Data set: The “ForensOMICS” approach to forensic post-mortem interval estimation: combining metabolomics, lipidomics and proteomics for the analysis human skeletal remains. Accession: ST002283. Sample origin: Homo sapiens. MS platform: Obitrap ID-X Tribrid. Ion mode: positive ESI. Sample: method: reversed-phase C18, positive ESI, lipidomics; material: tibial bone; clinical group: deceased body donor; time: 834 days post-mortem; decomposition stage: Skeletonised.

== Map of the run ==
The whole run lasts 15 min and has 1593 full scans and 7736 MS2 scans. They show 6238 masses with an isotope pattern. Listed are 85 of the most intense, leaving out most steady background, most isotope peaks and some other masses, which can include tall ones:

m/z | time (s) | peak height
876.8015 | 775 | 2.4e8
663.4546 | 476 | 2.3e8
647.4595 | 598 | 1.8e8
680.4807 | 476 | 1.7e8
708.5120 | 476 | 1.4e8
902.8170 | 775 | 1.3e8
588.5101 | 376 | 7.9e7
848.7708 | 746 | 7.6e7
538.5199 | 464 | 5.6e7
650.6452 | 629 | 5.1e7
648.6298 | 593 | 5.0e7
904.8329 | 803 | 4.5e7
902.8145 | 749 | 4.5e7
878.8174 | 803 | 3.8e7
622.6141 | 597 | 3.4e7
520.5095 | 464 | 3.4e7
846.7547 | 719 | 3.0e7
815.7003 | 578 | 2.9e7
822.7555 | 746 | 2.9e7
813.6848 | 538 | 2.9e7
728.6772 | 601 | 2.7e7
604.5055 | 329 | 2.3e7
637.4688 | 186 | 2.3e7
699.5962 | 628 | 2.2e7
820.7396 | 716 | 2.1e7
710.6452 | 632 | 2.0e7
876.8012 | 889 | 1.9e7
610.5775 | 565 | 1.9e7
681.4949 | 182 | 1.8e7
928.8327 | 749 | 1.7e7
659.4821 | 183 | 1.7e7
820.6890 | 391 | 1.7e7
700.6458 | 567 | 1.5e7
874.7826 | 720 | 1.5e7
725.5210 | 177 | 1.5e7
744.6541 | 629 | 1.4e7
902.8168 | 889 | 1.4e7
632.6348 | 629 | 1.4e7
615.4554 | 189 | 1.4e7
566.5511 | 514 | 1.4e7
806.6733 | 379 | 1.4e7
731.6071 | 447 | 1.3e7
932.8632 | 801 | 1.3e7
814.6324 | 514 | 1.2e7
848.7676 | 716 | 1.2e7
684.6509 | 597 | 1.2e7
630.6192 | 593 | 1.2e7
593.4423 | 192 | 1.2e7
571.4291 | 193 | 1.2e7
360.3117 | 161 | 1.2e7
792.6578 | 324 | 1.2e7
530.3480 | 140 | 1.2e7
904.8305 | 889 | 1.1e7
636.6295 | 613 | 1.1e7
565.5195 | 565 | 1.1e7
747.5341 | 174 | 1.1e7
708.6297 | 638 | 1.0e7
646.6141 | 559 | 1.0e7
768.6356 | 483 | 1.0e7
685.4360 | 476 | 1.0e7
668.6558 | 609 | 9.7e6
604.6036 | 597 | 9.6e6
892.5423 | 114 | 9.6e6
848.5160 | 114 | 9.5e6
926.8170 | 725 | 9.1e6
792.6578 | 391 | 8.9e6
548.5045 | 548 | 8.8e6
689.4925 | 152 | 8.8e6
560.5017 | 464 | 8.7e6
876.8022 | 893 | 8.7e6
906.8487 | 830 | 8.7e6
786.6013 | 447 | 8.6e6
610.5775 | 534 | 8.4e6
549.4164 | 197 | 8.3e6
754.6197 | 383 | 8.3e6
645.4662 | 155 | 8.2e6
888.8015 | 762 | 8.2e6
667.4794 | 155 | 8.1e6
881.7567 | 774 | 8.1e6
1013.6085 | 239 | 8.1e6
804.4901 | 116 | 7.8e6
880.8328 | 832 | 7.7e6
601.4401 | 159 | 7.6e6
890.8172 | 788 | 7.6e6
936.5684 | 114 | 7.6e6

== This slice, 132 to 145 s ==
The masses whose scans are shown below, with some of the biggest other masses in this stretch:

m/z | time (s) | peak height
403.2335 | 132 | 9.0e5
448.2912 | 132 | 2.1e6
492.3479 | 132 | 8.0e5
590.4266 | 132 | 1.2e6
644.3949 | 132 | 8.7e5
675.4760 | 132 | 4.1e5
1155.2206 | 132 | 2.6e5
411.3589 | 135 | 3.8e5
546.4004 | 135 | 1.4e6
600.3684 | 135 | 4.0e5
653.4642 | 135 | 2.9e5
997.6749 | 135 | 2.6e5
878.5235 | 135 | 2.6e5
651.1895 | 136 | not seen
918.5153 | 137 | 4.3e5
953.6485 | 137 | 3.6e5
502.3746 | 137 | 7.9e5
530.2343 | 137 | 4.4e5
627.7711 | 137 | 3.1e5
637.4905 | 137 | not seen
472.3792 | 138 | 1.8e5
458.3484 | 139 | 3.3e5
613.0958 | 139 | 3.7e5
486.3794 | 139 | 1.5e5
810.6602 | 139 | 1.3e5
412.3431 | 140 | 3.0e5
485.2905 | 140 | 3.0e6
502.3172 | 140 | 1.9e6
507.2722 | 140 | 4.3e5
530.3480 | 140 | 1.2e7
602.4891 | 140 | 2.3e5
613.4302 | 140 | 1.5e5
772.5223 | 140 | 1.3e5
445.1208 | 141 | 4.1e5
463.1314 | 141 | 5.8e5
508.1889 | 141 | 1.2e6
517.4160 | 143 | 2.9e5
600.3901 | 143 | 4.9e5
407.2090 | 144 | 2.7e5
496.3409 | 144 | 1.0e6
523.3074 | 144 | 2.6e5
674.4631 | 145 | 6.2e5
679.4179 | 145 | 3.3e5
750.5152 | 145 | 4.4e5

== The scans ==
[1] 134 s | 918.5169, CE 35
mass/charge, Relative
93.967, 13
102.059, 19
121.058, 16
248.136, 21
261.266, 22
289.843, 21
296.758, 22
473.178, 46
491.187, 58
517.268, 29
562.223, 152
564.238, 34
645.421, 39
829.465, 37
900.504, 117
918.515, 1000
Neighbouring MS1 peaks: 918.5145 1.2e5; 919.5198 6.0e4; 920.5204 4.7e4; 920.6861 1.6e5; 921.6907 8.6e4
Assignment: [M+Na]+ of C43H73N7O13; a weak lead is Verucopeptin, CCC(C)CC(C)CC(C)C=C(C)C1OC(O)(C(C)(O)C(=O)NC2C(=O)N3NCCCC3C(=O)N(O)CC(=O)N(C)CC(=O)NCC(=O)N(C)CC(=O)OC2C(C)C)CCC1OC or something close to it. This scan alone may not settle the call.
Peak formulas, by exact mass:
  248.136: C11H19N3NaO2+
  517.268: C29H38N2NaO5+
  900.504: C43H71N7NaO12+ (H2O lost)
  918.515: precursor
Chance of each structure for C43H73N7O13 [M+Na]+:
  30% Verucopeptin, CCC(C)CC(C)CC(C)C=C(C)C1OC(O)(C(C)(O)C(=O)NC2C(=O)N3NCCCC3C(=O)N(O)CC(=O)N(C)CC(=O)NCC(=O)N(C)CC(=O)OC2C(C)C)CCC1OC
  5% CCC(C)CC(C)CC(C)C=C(C)C(O)C(CCC(=O)C(C)(O)C(=O)N1C(=O)CN(C)C(=O)CNC(=O)CN(C)C(=O)CN(O)C(=O)C2CCCNN2C(=O)C1C(O)C(C)C)OC
  65% not listed

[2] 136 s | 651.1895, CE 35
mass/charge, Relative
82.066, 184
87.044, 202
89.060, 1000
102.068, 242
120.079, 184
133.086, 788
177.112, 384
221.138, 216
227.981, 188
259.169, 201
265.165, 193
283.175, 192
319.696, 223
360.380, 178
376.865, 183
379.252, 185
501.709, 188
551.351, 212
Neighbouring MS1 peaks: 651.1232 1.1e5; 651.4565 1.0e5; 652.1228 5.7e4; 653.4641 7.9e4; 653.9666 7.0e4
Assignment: By mass alone: 89.060 C4H9O2+, 87.044 C4H7O2+. Commonly read as 89.060 (polyethylene glycol unit), though other structures fit. No formula scored well. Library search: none.

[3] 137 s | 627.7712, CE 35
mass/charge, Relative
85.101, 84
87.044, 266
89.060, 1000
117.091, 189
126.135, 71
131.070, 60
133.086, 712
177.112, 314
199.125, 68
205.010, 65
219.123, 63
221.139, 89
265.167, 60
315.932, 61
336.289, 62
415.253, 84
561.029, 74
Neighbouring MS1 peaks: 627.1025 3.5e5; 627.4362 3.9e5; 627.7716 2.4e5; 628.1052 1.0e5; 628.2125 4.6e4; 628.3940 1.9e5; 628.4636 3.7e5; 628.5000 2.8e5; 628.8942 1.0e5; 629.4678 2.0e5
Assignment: By mass alone: 131.070 C6H11O3+, 117.091 C6H13O2+, 89.060 C4H9O2+, 87.044 C4H7O2+, 85.101 C6H13+. Commonly read as 89.060 (polyethylene glycol unit), though other structures fit. No formula scored well. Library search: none. The spectrum may be mixed.

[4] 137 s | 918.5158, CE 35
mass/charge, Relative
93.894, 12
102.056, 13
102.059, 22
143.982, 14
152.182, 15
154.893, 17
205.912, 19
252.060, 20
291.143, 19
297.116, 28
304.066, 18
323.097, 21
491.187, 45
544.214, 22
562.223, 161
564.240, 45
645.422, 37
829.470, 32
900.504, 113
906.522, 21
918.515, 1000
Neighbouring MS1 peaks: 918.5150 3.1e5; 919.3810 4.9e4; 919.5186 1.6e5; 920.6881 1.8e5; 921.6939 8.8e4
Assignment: [M+Na]+ of C43H73N7O13; a weak lead is Verucopeptin, CCC(C)CC(C)CC(C)C=C(C)C1OC(O)(C(C)(O)C(=O)NC2C(=O)N3NCCCC3C(=O)N(O)CC(=O)N(C)CC(=O)NCC(=O)N(C)CC(=O)OC2C(C)C)CCC1OC or something close to it.
Peak formulas, by exact mass:
  900.504: C43H71N7NaO12+ (H2O lost)
  918.515: precursor
Chance of each structure for C43H73N7O13 [M+Na]+:
  41% Verucopeptin, CCC(C)CC(C)CC(C)C=C(C)C1OC(O)(C(C)(O)C(=O)NC2C(=O)N3NCCCC3C(=O)N(O)CC(=O)N(C)CC(=O)NCC(=O)N(C)CC(=O)OC2C(C)C)CCC1OC
  8% CCC(C)CC(C)CC(C)C=C(C)C(O)C(CCC(=O)C(C)(O)C(=O)N1C(=O)CN(C)C(=O)CNC(=O)CN(C)C(=O)CN(O)C(=O)C2CCCNN2C(=O)C1C(O)C(C)C)OC
  51% not listed

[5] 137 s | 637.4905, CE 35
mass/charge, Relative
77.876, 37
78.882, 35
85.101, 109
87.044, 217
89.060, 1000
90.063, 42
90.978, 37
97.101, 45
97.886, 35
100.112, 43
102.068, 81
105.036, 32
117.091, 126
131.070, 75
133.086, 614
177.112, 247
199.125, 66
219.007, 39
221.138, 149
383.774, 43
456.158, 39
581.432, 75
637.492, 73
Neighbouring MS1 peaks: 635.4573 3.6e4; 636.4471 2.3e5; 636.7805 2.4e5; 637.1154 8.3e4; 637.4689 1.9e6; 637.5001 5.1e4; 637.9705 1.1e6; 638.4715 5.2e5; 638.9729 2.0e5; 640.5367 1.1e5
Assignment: By mass alone: 131.070 C6H11O3+, 117.091 C6H13O2+, 89.060 C4H9O2+, 87.044 C4H7O2+, 85.101 C6H13+. Commonly read as 89.060 (polyethylene glycol unit), though other structures fit. No formula scored well. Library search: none.

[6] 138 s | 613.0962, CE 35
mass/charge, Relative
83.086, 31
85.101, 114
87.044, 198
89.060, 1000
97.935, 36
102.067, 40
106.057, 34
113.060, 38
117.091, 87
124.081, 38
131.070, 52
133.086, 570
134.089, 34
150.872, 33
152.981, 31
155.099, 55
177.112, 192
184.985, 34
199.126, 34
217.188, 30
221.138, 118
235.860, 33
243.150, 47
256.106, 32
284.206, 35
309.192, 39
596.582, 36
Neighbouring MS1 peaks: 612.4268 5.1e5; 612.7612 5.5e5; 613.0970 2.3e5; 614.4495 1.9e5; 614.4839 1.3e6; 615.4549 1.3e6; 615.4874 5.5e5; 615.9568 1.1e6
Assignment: By mass alone: 131.070 C6H11O3+, 117.091 C6H13O2+, 89.060 C4H9O2+, 87.044 C4H7O2+, 85.101 C6H13+. Commonly read as 89.060 (polyethylene glycol unit), though other structures fit. No formula scored well. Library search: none. The spectrum may be mixed.

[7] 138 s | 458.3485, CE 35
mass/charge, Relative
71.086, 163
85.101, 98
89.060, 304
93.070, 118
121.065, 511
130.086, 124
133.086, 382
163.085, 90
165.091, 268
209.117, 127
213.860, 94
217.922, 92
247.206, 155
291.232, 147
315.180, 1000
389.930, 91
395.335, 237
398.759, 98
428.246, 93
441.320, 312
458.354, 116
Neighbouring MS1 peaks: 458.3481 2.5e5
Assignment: C25H48NO6+; most likely C25H44O6 as [M+NH4]+. No structure assigned. Class: Benzene and substituted derivatives.
Peak formulas, by exact mass:
  71.086: C5H11+
  85.101: C6H13+
  93.070: C7H9+
  121.065: C8H9O+
  165.091: C10H13O2+
  209.117: C12H17O3+
  247.206: C17H27O+
  315.180: C16H27O6+ (C9H21N lost)
  441.320: C25H45O6+ (NH3 lost)
Chance of each structure for C25H44O6 [M+NH4]+:
  28% CCCCCCC(C)(C)c1ccc(OCCOCCOCCOCCOCCO)cc1
  14% CCCCCCCCCc1ccc(OCCOCCOCCOCCOCCO)cc1
  58% not listed

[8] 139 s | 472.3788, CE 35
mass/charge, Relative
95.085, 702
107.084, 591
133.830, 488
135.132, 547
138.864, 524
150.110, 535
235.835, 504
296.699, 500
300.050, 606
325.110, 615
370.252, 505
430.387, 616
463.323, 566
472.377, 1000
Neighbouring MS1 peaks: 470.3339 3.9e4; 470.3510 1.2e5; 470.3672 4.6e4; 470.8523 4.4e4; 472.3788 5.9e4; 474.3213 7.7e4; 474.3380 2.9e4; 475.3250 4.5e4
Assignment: Best ion formula, uncertain: C30H50NO3+. Some main peaks are unassigned, so the spectrum may be mixed.

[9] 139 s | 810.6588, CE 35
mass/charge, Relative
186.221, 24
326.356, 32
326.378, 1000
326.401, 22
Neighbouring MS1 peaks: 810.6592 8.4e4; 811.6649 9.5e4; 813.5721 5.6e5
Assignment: Best ion formula, uncertain: C51H88NO6+. This scan alone may not settle the call.
Peak formulas, by exact mass:
  326.378: C22H48N+

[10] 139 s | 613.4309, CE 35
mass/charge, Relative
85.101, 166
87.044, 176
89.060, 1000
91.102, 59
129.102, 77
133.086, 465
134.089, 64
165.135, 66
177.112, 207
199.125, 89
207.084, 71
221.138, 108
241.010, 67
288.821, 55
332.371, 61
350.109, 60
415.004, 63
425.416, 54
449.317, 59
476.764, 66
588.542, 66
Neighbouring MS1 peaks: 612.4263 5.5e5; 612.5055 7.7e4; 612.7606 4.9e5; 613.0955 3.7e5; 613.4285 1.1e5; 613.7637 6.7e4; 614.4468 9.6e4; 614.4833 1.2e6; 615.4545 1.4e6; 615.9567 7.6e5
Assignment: Best ion formula, uncertain: C34H61O9+. This scan alone may not settle the call. The spectrum may be mixed.
Peak formulas, by exact mass:
  85.101: C6H13+
  87.044: C4H7O2+

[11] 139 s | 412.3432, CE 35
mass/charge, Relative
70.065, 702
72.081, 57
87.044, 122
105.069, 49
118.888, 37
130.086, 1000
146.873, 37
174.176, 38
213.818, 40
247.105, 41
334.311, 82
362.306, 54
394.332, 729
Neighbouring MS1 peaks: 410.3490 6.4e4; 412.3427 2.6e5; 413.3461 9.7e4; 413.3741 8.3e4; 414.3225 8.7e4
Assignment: Best ion formula, uncertain: C24H46NO4+.
Peak formulas, by exact mass:
  70.065: C4H8N+
  72.081: C4H10N+
  87.044: C4H7O2+
  105.069: C8H9+
  130.086: C6H12NO2+
  334.311: C22H40NO+ (C2H6O3 lost)
  362.306: C23H40NO2+
  394.332: C24H44NO3+ (H2O lost)

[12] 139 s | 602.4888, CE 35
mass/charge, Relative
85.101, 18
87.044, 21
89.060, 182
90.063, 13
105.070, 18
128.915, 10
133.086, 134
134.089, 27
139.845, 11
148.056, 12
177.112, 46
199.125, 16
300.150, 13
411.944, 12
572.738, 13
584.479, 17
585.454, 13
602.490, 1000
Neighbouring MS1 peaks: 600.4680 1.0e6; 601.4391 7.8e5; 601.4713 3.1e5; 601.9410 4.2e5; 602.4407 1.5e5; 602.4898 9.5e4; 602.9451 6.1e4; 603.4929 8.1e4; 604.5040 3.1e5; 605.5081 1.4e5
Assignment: By mass alone: 105.070 C8H9+, 89.060 C4H9O2+, 87.044 C4H7O2+, 85.101 C6H13+. Commonly read as 89.060 (polyethylene glycol unit), though other structures fit. No formula scored well. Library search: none. The spectrum may be mixed.

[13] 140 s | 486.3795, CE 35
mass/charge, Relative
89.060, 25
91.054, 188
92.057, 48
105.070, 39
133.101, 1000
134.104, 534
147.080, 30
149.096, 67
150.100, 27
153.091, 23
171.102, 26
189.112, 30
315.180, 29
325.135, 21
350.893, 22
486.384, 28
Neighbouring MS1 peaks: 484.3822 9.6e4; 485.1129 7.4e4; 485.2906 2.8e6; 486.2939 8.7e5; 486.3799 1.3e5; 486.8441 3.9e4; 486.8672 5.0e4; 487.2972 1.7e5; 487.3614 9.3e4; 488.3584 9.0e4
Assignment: By mass alone: 149.096 C10H13O+, 91.054 C7H7+. Commonly read as 91.054 (benzyl or tropylium), though other structures fit. No formula scored well. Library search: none. The spectrum may be mixed.

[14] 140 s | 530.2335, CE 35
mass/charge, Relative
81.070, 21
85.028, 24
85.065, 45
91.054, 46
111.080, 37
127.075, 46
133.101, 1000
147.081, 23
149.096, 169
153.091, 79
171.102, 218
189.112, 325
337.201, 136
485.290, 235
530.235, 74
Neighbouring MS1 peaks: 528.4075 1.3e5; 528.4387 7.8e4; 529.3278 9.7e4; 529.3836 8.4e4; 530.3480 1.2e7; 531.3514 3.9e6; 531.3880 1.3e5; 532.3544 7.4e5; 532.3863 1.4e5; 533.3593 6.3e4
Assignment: By mass alone: 171.102 C9H15O3+, 149.096 C10H13O+. No formula scored well. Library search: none. The spectrum may be mixed.

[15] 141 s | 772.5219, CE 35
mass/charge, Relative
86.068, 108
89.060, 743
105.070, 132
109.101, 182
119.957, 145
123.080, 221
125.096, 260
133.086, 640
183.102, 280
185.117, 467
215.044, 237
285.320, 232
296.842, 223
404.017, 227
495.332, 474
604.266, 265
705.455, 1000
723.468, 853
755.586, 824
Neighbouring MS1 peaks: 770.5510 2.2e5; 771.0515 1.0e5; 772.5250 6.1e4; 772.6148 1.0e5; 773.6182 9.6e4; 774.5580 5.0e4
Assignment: Best ion formula, uncertain: C41H74NO12+. The spectrum may be mixed.
Peak formulas, by exact mass:
  105.070: C8H9+
  109.101: C8H13+
  123.080: C8H11O+
  125.096: C8H13O+
  183.102: C10H15O3+
  185.117: C10H17O3+
  495.332: C28H47O7+
  705.455: C40H65O10+
  723.468: C40H67O11+
Chance of each structure for C41H70O12 [M+NH4]+:
  29% Mutalomycin, COC1C(C)C(C(C)C2OC3(CCC(C)(C4CCC(C)(C5OC(C6OC(C)(O)C(C)CC6C)CC5C)O4)O3)CC(O)C2C)OC(O)(C(C)C(=O)O)C1C
  71% not listed

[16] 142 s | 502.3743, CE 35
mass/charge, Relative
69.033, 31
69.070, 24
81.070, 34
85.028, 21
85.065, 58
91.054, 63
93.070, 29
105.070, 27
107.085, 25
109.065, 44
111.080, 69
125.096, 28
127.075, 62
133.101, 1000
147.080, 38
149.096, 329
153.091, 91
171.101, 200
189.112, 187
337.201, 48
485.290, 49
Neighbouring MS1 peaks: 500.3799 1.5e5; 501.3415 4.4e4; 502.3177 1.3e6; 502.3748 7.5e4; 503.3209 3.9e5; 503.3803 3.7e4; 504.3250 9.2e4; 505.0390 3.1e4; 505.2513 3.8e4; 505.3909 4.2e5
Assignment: Best ion formula, uncertain: C27H52NO7+. The spectrum may be mixed.
Peak formulas, by exact mass:
  85.065: C5H9O+
  91.054: C7H7+
  109.065: C7H9O+
  111.080: C7H11O+
  127.075: C7H11O2+
  149.096: C10H13O+
  153.091: C9H13O2+
  171.101: C9H15O3+
  189.112: C9H17O4+
Chance of each structure for C27H48O7 [M+NH4]+:
  41% CCCCCCCCCc1ccc(OCCOCCOCCOCCOCCOCCO)cc1
  59% not listed

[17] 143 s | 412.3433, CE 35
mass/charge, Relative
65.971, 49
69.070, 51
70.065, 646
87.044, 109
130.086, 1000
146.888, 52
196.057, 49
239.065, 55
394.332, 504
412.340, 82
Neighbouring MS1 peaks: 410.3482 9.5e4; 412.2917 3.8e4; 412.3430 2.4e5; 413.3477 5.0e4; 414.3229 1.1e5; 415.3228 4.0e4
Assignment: Best ion formula, uncertain: C24H46NO4+.
Peak formulas, by exact mass:
  69.070: C5H9+
  70.065: C4H8N+
  87.044: C4H7O2+
  130.086: C6H12NO2+
  394.332: C24H44NO3+ (H2O lost)
  412.340: precursor

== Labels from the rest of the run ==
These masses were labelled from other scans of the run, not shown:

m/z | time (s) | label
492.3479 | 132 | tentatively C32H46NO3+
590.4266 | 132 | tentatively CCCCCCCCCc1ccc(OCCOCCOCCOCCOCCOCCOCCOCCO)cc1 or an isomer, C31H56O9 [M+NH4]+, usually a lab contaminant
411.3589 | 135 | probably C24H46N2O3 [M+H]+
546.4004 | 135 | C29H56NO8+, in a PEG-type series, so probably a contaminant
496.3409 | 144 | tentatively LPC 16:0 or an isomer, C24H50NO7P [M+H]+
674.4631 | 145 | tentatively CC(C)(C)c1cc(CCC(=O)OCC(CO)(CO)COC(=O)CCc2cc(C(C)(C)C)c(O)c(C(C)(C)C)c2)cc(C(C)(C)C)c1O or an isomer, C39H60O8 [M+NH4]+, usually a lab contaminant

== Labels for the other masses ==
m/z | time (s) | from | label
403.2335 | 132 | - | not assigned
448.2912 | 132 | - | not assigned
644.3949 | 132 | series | likely an ethoxylated polymer, in a series 44.026 Da apart in neutral mass
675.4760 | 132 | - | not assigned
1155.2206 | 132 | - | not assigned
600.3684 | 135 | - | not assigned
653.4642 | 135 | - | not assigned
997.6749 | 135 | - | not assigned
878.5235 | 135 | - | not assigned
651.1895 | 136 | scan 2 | not assigned
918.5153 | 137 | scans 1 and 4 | tentatively Verucopeptin or an isomer, C43H73N7O13 [M+Na]+
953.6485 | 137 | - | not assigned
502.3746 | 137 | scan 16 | tentatively C27H52NO7+ (the spectrum may be mixed), in a PEG-type series, so probably a contaminant
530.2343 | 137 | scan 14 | not assigned
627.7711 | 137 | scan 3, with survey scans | probably an isotope peak of 627.1022
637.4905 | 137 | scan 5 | not assigned
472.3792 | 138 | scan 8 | tentatively C30H50NO3+ (the spectrum may be mixed)
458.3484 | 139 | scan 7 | probably C25H44O6 [M+NH4]+
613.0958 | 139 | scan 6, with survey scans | probably an isotope peak of 612.7612
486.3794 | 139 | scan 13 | not assigned
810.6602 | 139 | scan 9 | tentatively C51H88NO6+
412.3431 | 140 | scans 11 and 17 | tentatively C24H46NO4+
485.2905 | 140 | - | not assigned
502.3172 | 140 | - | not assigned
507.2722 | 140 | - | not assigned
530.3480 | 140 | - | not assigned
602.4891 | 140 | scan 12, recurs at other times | not assigned (perhaps background, or a peak's tail)
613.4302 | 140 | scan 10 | tentatively C34H61O9+ (the spectrum may be mixed)
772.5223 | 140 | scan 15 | tentatively C41H74NO12+ (the spectrum may be mixed)
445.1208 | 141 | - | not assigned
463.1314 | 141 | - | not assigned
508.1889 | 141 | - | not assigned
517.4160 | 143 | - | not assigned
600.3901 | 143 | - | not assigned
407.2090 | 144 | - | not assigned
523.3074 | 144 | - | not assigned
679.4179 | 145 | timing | probably [M+Na]+ of the molecule that gives 674.4631 (C39H60O8), usually a lab contaminant
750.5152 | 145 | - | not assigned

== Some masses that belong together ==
- At 145 s, 2 masses probably come from one molecule, tentatively CC(C)(C)c1cc(CCC(=O)OCC(CO)(CO)COC(=O)CCc2cc(C(C)(C)C)c(O)c(C(C)(C)C)c2)cc(C(C)(C)C)c1O or an isomer (C39H60O8), usually a lab contaminant: 674.4631 [M+NH4]+ and 679.4179 [M+Na]+.